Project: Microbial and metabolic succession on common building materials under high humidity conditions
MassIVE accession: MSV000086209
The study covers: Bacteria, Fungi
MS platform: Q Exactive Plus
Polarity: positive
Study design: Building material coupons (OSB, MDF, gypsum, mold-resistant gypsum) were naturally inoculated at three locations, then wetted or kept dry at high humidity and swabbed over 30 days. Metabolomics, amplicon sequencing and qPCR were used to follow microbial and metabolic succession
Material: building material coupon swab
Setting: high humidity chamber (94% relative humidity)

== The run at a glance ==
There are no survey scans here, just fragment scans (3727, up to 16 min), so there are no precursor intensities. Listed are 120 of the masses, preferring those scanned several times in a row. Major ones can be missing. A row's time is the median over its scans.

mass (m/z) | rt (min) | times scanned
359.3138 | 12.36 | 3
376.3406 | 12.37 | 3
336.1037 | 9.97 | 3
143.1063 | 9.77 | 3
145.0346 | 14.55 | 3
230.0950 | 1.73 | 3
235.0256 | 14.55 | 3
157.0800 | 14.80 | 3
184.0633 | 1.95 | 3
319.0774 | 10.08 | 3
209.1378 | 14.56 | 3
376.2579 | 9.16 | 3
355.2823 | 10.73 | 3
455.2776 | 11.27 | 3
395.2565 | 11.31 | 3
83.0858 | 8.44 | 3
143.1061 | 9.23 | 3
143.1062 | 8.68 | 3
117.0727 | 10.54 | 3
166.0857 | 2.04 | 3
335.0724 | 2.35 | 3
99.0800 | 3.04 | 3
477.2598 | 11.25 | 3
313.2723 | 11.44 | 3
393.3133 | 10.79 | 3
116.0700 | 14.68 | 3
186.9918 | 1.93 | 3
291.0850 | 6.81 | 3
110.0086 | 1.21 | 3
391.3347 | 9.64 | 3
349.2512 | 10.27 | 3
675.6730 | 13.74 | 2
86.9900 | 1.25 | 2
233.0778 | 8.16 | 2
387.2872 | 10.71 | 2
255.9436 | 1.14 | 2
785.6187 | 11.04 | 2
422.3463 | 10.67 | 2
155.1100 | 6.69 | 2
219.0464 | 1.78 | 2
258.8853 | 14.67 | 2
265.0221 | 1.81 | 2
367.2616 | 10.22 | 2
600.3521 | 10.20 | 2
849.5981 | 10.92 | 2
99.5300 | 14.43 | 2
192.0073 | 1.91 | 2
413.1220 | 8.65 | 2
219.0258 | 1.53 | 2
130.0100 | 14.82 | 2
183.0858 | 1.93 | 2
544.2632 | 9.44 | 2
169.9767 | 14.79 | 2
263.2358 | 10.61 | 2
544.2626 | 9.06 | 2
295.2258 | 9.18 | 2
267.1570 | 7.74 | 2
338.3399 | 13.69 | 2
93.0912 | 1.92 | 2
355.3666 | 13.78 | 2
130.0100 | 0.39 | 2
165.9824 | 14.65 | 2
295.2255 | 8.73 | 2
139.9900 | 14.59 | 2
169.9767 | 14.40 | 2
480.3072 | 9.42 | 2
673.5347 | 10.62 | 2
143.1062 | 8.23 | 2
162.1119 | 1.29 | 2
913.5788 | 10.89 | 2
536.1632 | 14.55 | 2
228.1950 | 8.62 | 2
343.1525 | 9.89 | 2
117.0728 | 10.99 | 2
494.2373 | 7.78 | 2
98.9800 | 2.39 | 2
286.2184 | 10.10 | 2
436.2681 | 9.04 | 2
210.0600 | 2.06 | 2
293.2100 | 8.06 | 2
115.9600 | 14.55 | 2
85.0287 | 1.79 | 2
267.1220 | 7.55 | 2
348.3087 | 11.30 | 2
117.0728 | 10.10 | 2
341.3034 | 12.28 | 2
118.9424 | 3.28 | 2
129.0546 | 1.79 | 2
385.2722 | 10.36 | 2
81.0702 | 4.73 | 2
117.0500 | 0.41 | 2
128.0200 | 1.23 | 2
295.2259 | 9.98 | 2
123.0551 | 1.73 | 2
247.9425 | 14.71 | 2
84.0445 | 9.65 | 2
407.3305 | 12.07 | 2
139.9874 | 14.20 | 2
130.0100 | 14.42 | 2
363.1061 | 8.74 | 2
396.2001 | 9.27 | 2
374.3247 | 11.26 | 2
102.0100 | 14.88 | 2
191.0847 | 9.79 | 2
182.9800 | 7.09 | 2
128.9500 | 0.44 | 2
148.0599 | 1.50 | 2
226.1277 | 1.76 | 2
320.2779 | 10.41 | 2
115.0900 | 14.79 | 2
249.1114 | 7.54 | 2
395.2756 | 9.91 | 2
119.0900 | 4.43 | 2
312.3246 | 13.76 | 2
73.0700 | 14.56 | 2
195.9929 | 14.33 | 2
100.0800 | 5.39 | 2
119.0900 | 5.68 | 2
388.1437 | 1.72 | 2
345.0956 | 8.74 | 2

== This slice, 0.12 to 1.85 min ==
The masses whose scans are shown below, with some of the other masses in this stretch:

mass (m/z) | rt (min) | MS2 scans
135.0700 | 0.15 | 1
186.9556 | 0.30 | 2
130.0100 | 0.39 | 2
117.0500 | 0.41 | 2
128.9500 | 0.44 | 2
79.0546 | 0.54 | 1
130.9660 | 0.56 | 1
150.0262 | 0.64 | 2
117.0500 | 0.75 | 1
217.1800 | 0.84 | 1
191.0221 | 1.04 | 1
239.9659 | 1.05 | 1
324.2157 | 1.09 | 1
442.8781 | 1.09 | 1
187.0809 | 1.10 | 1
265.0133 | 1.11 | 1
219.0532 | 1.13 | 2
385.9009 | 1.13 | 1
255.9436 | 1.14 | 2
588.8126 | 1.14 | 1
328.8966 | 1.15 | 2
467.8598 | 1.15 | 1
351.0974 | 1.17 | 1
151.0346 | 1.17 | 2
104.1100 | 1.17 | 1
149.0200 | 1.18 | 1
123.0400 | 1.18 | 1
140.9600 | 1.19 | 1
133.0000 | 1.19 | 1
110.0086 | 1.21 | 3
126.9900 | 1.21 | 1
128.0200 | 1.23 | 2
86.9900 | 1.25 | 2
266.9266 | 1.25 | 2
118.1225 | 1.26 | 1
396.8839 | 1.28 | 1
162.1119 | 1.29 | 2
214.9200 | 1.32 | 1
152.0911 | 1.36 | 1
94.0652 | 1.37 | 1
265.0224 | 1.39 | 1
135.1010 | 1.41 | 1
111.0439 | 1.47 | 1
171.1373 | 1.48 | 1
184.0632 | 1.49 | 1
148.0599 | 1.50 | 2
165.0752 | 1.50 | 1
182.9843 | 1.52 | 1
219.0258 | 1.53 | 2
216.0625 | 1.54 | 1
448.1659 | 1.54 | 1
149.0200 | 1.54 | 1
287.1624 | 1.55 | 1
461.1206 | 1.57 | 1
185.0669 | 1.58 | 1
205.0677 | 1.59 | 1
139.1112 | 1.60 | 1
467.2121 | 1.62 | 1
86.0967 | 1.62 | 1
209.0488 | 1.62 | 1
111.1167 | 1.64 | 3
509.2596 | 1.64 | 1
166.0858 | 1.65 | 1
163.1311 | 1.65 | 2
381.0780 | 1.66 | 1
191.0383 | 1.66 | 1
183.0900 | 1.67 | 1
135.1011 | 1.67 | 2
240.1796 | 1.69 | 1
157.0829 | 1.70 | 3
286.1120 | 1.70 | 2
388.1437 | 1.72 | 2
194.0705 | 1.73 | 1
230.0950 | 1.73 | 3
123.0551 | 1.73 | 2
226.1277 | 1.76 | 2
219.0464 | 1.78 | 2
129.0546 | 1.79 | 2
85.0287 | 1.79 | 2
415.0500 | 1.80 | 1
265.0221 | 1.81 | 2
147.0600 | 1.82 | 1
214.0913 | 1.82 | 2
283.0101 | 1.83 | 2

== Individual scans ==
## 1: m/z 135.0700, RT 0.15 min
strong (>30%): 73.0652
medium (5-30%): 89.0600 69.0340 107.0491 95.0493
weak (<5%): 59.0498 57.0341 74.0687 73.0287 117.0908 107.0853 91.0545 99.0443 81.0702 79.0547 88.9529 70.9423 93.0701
By mass alone: 95.0493 C6H7O+, 73.0652 C4H9O+, 69.0340 C4H5O+. No confident formula. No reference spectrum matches.

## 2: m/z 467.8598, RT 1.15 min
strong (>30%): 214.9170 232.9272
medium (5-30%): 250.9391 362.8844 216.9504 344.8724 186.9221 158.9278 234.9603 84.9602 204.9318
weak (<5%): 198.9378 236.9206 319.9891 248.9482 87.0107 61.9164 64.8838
Likely inorganic or metal-containing ion.

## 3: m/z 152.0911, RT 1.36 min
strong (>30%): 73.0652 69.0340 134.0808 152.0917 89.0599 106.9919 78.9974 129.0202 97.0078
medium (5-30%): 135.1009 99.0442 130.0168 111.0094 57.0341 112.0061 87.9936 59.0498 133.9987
The ion is C5H14NO4+.

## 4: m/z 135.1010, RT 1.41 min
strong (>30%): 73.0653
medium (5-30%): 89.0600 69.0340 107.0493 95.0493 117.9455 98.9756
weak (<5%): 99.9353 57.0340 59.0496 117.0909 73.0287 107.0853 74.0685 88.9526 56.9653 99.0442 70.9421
Likely 2-(2-Ethoxyethoxy)ethanol, CCOCCOCCO (C6H14O3, [M+H]+). Likely class: Organooxygen compounds.
Fragment ions:
  57.0340 = C3H5O+
  59.0496 = C3H7O+
  69.0340 = C4H5O+
  73.0653 = C4H9O+ (piece *CCOCC)
  89.0600 = C4H9O2+
Possible structures for C6H14O3 [M+H]+ (probability):
  2-(2-Ethoxyethoxy)ethanol, CCOCCOCCO: 0.77
  not listed: 0.23

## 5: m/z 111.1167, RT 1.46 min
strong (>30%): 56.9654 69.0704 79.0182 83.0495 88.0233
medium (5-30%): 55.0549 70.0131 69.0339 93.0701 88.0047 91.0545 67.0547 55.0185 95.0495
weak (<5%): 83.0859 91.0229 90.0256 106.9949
Tentative composition C8H15+. This scan alone may not settle the call. Some main peaks are unassigned, so the spectrum may be mixed.

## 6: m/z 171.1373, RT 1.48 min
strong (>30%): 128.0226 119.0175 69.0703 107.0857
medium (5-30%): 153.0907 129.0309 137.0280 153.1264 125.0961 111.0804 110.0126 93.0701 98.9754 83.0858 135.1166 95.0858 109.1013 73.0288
Likely formula C10H18O2 ([M+H]+, ion C10H19O2+).

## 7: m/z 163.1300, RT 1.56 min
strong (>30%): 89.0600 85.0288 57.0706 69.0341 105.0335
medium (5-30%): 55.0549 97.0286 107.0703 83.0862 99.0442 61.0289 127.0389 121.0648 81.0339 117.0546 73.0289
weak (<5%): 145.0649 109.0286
By mass alone: 89.0600 C4H9O2+. No confident formula. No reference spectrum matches.

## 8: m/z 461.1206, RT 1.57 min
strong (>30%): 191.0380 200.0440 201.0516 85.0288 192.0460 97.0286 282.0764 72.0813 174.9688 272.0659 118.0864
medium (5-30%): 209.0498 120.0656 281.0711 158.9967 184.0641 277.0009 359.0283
By mass alone: 120.0656 C4H10NO3+, 118.0864 C5H12NO2+, 97.0286 C5H5O2+, 85.0288 C4H5O2+, 72.0813 C4H10N+. No confident formula. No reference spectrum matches.

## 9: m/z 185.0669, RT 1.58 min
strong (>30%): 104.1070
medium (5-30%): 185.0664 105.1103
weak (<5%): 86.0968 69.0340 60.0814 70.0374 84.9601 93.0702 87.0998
Likely choline sulfate, C[N+](C)(C)CCOS(=O)(=O)[O-] (C5H13NO4S, [M+H]+). Likely class: Organic sulfuric acids and derivatives. What was isolated is the M+1 isotope of that ion.

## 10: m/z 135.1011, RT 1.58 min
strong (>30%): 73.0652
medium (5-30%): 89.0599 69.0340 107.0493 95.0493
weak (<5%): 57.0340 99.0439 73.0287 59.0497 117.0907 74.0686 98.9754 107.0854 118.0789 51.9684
Likely 2-(2-Ethoxyethoxy)ethanol, CCOCCOCCO (C6H14O3, [M+H]+). Likely class: Organooxygen compounds.
Fragment ions:
  57.0340 = C3H5O+
  69.0340 = C4H5O+
  73.0652 = C4H9O+ (piece *CCOCC)
  89.0599 = C4H9O2+
Possible structures for C6H14O3 [M+H]+ (probability):
  2-(2-Ethoxyethoxy)ethanol, CCOCCOCCO: 0.77
  not listed: 0.23

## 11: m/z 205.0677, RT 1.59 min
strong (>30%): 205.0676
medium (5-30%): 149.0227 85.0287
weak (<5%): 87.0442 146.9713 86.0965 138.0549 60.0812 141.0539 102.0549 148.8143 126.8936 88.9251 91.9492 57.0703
By mass alone: 102.0549 C4H8NO2+. No confident formula. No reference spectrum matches.

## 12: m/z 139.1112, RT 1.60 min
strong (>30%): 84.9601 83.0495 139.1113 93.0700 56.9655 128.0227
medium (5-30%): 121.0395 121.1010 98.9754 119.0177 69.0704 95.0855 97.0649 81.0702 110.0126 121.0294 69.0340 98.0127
Tentative composition C9H15O+. Some main peaks are unassigned, so the spectrum may be mixed.

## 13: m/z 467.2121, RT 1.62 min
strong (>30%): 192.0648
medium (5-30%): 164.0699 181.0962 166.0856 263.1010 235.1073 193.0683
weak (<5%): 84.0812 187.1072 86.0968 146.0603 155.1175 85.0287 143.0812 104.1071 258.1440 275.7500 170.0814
Tentative formulas, best first: C21H31N4O8+, score 0.19. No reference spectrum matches.

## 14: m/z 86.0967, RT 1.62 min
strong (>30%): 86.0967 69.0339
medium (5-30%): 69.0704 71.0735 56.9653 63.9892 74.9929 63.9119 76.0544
Precursor loses NH3 to 69.0704. By mass alone: 69.0704 C5H9+. No confident formula. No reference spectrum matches.

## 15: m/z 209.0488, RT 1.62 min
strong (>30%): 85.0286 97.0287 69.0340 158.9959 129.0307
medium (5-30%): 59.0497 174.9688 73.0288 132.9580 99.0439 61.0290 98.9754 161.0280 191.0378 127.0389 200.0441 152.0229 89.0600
By mass alone: 89.0600 C4H9O2+, 85.0286 C4H5O2+, 73.0288 C3H5O2+, 69.0340 C4H5O+, 61.0290 C2H5O2+, 59.0497 C3H7O+. No confident formula. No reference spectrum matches.

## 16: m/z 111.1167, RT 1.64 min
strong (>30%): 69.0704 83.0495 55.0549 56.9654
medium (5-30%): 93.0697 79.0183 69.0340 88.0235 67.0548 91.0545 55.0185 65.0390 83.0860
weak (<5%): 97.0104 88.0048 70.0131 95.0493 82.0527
Tentative composition C8H15+. May be an in-source fragment.

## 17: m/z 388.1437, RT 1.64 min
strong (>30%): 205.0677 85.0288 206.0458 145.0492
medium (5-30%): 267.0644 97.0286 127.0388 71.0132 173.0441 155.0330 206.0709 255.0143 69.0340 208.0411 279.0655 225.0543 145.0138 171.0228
Likely formula C13H22O12 ([M+NH4]+, ion C13H26NO12+).
Fragment ions:
  69.0340 = C4H5O+
  71.0132 = C3H3O2+
  85.0288 = C4H5O2+
  97.0286 = C5H5O2+
  127.0388 = C6H7O3+
  145.0138 = C5H5O5+
  145.0492 = C6H9O4+
  155.0330 = C7H7O4+
  173.0441 = C7H9O5+

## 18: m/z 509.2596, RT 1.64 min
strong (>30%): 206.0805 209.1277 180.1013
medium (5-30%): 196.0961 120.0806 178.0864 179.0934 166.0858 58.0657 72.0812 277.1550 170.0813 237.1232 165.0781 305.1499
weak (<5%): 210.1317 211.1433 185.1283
[M+H]+ of C24H36N4O8; a weak lead is CCC1(C)Oc2cc(ccc2OC)C(O)C(NC)C(=O)NC(C(C)C)C(=O)NC1C(=O)NCC(=O)O or something close to it.
Fragment ions:
  58.0657 = C3H8N+
  72.0812 = C4H10N+
  120.0806 = C8H10N+
  166.0858 = C9H12NO2+
  170.0813 = C8H12NO3+
  178.0864 = C10H12NO2+
  179.0934 = C8H11N4O+
  180.1013 = C10H14NO2+
  196.0961 = C10H14NO3+
  206.0805 = C11H12NO3+
  209.1277 = C11H17N2O2+
  237.1232 = C12H17N2O3+
  277.1550 = C15H21N2O3+
  305.1499 = C16H21N2O4+
Possible structures for C24H36N4O8 [M+H]+ (probability):
  CCC1(C)Oc2cc(ccc2OC)C(O)C(NC)C(=O)NC(C(C)C)C(=O)NC1C(=O)NCC(=O)O: 0.24
  CCC1(C)Oc2cc(ccc2O)C(O)C(N(C)C)C(=O)NC(C(C)C)C(=O)NC1C(=O)NCC(=O)O (in silico): 0.08
  not listed: 0.68

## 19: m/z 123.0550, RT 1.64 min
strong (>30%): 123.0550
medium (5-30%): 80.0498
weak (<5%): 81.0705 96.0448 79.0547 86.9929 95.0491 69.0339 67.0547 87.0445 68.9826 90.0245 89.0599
Likely Nicotinamide, NC(=O)c1cccnc1 (C6H6N2O, [M+H]+). Likely class: Pyridines and derivatives.
Fragment ions:
  67.0547 = C5H7+
  69.0339 = C4H5O+
  80.0498 = C5H6N+
  96.0448 = C5H6NO+
  123.0550 = C6H7N2O+ (precursor)
Possible structures for C6H6N2O [M+H]+ (probability):
  Nicotinamide, NC(=O)c1cccnc1: 0.84
  Isonicotinamide, NC(=O)c1ccncc1: 0.05
  not listed: 0.11

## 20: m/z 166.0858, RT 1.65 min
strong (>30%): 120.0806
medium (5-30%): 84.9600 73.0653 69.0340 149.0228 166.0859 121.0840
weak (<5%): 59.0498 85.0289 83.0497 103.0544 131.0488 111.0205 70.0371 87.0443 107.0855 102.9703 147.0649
Likely Phenylalanine, NC(Cc1ccccc1)C(=O)O (C9H11NO2, [M+H]+).
Fragment ions:
  59.0498 = C3H7O+
  69.0340 = C4H5O+
  73.0653 = C4H9O+
  120.0806 = C8H10N+ phenylalanine immonium
  166.0859 = C9H12NO2+ (precursor)
Possible structures for C9H11NO2 [M+H]+ (probability):
  Phenylalanine, NC(Cc1ccccc1)C(=O)O: 0.85
  not listed: 0.15

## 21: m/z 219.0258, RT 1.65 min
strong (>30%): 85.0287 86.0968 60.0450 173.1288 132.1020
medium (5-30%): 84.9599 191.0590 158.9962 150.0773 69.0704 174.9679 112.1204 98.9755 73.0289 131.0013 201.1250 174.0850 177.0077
By mass alone: 85.0287 C4H5O2+, 73.0289 C3H5O2+, 60.0450 C2H6NO+. No confident formula. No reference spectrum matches.

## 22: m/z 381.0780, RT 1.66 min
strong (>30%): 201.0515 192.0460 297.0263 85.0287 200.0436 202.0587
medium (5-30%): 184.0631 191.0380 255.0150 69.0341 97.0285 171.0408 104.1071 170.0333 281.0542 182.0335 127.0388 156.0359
By mass alone: 104.1071 C5H14NO+, 97.0285 C5H5O2+, 85.0287 C4H5O2+, 69.0341 C4H5O+. No confident formula. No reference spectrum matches.

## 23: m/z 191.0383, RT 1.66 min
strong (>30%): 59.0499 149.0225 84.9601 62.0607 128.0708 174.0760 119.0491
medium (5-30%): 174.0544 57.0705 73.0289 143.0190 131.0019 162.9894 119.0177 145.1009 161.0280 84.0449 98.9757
Precursor loses CH2O to 161.0280. By mass alone: 73.0289 C3H5O2+, 59.0499 C3H7O+, 57.0705 C4H9+. No confident formula. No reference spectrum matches.

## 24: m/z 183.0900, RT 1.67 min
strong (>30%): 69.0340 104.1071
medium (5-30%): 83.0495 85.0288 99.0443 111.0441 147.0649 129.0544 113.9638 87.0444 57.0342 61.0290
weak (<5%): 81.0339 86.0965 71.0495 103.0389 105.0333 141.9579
By mass alone: 111.0441 C6H7O2+, 104.1071 C5H14NO+, 61.0290 C2H5O2+. No confident formula. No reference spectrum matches.

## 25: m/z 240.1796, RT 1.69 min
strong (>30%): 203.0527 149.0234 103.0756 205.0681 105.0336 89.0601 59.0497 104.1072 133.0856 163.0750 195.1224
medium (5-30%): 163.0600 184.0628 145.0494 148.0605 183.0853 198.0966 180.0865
Tentative composition C10H26NO5+. Some main peaks are unassigned, so the spectrum may be mixed.

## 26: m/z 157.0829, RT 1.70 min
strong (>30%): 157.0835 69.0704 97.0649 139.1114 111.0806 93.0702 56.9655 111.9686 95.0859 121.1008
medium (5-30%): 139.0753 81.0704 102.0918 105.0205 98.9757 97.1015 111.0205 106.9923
Tentative composition C6H14NaO3+. This scan alone may not settle the call.

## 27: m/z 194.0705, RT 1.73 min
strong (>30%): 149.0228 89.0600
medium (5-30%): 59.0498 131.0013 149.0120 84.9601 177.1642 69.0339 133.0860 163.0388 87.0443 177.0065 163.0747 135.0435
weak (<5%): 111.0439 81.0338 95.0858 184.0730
Precursor loses C2H7N to 149.0120. By mass alone: 133.0860 C6H13O3+, 89.0600 C4H9O2+, 87.0443 C4H7O2+, 69.0339 C4H5O+, 59.0498 C3H7O+. No confident formula. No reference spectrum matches.

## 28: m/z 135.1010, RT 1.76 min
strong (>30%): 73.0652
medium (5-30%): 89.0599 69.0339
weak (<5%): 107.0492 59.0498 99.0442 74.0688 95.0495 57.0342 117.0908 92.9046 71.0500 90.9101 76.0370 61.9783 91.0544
Likely 2-(2-Ethoxyethoxy)ethanol, CCOCCOCCO (C6H14O3, [M+H]+). Likely class: Organooxygen compounds.
Fragment ions:
  69.0339 = C4H5O+
  73.0652 = C4H9O+ (piece *CCOCC)
  89.0599 = C4H9O2+
Possible structures for C6H14O3 [M+H]+ (probability):
  2-(2-Ethoxyethoxy)ethanol, CCOCCOCCO: 0.77
  not listed: 0.23

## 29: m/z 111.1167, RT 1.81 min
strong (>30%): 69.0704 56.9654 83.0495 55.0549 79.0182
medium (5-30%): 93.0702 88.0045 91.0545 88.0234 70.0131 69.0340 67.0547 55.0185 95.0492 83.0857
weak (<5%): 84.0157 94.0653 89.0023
Tentative composition C8H15+.

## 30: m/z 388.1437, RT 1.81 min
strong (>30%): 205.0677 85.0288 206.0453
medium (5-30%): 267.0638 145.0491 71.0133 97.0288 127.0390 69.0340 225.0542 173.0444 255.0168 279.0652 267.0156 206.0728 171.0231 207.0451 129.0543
Tentative composition C13H26NO12+.
Fragment ions:
  69.0340 = C4H5O+
  71.0133 = C3H3O2+
  85.0288 = C4H5O2+
  97.0288 = C5H5O2+
  127.0390 = C6H7O3+
  129.0543 = C6H9O3+
  145.0491 = C6H9O4+
  173.0444 = C7H9O5+
  206.0453 = C10H8NO4+

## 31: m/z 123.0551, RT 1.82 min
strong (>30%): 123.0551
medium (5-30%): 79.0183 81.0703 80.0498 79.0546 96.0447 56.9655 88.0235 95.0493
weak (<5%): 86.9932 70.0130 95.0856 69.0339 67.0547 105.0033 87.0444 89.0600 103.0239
Likely Nicotinamide, NC(=O)c1cccnc1 (C6H6N2O, [M+H]+).

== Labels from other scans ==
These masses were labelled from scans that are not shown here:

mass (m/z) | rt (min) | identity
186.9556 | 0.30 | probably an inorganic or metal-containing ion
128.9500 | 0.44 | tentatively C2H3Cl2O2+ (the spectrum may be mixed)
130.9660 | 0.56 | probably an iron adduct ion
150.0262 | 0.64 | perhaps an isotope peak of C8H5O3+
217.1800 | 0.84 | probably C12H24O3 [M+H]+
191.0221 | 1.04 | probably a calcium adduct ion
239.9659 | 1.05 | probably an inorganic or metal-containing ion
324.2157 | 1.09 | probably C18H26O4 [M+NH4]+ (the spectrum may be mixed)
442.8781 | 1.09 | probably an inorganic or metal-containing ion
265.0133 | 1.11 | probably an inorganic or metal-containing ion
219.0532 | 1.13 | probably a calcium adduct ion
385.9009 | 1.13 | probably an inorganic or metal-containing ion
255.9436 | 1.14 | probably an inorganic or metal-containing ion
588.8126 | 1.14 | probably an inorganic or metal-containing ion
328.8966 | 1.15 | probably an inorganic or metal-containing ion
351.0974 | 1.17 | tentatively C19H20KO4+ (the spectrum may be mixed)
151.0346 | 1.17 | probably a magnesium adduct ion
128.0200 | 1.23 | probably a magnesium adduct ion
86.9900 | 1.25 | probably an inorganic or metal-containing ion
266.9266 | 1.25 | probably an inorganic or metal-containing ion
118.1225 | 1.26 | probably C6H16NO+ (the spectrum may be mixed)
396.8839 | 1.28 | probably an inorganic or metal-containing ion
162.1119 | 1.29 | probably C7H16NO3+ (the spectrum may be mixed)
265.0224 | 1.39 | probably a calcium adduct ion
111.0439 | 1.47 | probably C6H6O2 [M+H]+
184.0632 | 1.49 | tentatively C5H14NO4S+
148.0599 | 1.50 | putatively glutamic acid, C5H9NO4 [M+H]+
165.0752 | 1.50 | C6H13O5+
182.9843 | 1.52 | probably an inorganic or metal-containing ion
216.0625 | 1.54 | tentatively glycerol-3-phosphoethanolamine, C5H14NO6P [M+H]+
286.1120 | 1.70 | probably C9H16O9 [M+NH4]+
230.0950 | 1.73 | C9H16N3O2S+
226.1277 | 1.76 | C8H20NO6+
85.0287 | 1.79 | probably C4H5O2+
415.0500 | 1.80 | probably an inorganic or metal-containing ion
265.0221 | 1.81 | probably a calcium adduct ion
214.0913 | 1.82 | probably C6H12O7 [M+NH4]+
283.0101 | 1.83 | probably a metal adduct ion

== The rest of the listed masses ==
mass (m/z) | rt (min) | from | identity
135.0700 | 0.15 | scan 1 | unknown
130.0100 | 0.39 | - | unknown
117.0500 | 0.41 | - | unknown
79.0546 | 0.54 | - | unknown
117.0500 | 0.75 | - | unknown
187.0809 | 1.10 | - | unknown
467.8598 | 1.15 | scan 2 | probably an inorganic or metal-containing ion
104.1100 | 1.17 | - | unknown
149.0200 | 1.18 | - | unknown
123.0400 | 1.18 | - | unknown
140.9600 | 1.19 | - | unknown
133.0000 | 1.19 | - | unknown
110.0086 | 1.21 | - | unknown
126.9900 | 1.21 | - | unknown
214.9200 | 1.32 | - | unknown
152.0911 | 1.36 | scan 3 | probably C5H14NO4+
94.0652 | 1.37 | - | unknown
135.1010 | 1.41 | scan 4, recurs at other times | likely 2-(2-Ethoxyethoxy)ethanol, C6H14O3 [M+H]+, usually a lab contaminant (perhaps background, or a peak's tail)
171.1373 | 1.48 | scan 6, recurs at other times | probably C10H18O2 [M+H]+ (perhaps background, or a peak's tail)
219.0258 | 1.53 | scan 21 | unknown
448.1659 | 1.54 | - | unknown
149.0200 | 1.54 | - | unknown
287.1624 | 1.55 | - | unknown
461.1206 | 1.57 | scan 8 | unknown
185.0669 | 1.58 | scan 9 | perhaps an isotope peak of C5H14NO4S+
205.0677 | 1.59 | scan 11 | unknown
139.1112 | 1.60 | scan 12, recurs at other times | tentatively C9H15O+ (the spectrum may be mixed) (perhaps background, or a peak's tail)
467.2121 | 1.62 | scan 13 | unknown
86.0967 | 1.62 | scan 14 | unknown
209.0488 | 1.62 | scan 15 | unknown
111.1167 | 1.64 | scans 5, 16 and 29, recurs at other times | tentatively C8H15+ (the spectrum may be mixed) (perhaps background, or a peak's tail)
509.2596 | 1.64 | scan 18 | tentatively CCC1(C)Oc2cc(ccc2OC)C(O)C(NC)C(=O)NC(C(C)C)C(=O)NC1C(=O)NCC(=O)O or an isomer, C24H36N4O8 [M+H]+
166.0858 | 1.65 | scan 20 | likely Phenylalanine, C9H11NO2 [M+H]+
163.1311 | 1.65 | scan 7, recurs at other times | unknown (perhaps background, or a peak's tail)
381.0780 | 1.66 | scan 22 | unknown
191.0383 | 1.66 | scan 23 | unknown
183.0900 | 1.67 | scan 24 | unknown
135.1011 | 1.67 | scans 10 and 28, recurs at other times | likely 2-(2-Ethoxyethoxy)ethanol, C6H14O3 [M+H]+, usually a lab contaminant (perhaps background, or a peak's tail)
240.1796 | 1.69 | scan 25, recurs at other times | tentatively C10H26NO5+ (the spectrum may be mixed) (perhaps background, or a peak's tail)
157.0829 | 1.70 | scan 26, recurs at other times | tentatively C6H14NaO3+ (perhaps background, or a peak's tail)
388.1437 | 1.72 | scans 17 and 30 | probably C13H22O12 [M+NH4]+
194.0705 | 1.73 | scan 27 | unknown
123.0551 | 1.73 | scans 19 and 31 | likely Nicotinamide, C6H6N2O [M+H]+
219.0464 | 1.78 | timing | probably [M+Na]+ of the molecule that gives 214.0913 (C6H12O7)
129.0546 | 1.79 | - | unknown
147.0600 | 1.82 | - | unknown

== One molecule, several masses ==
- At 1.82 min, 2 masses probably come from one molecule, C6H12O7: 214.0913 [M+NH4]+ and 219.0464 [M+Na]+.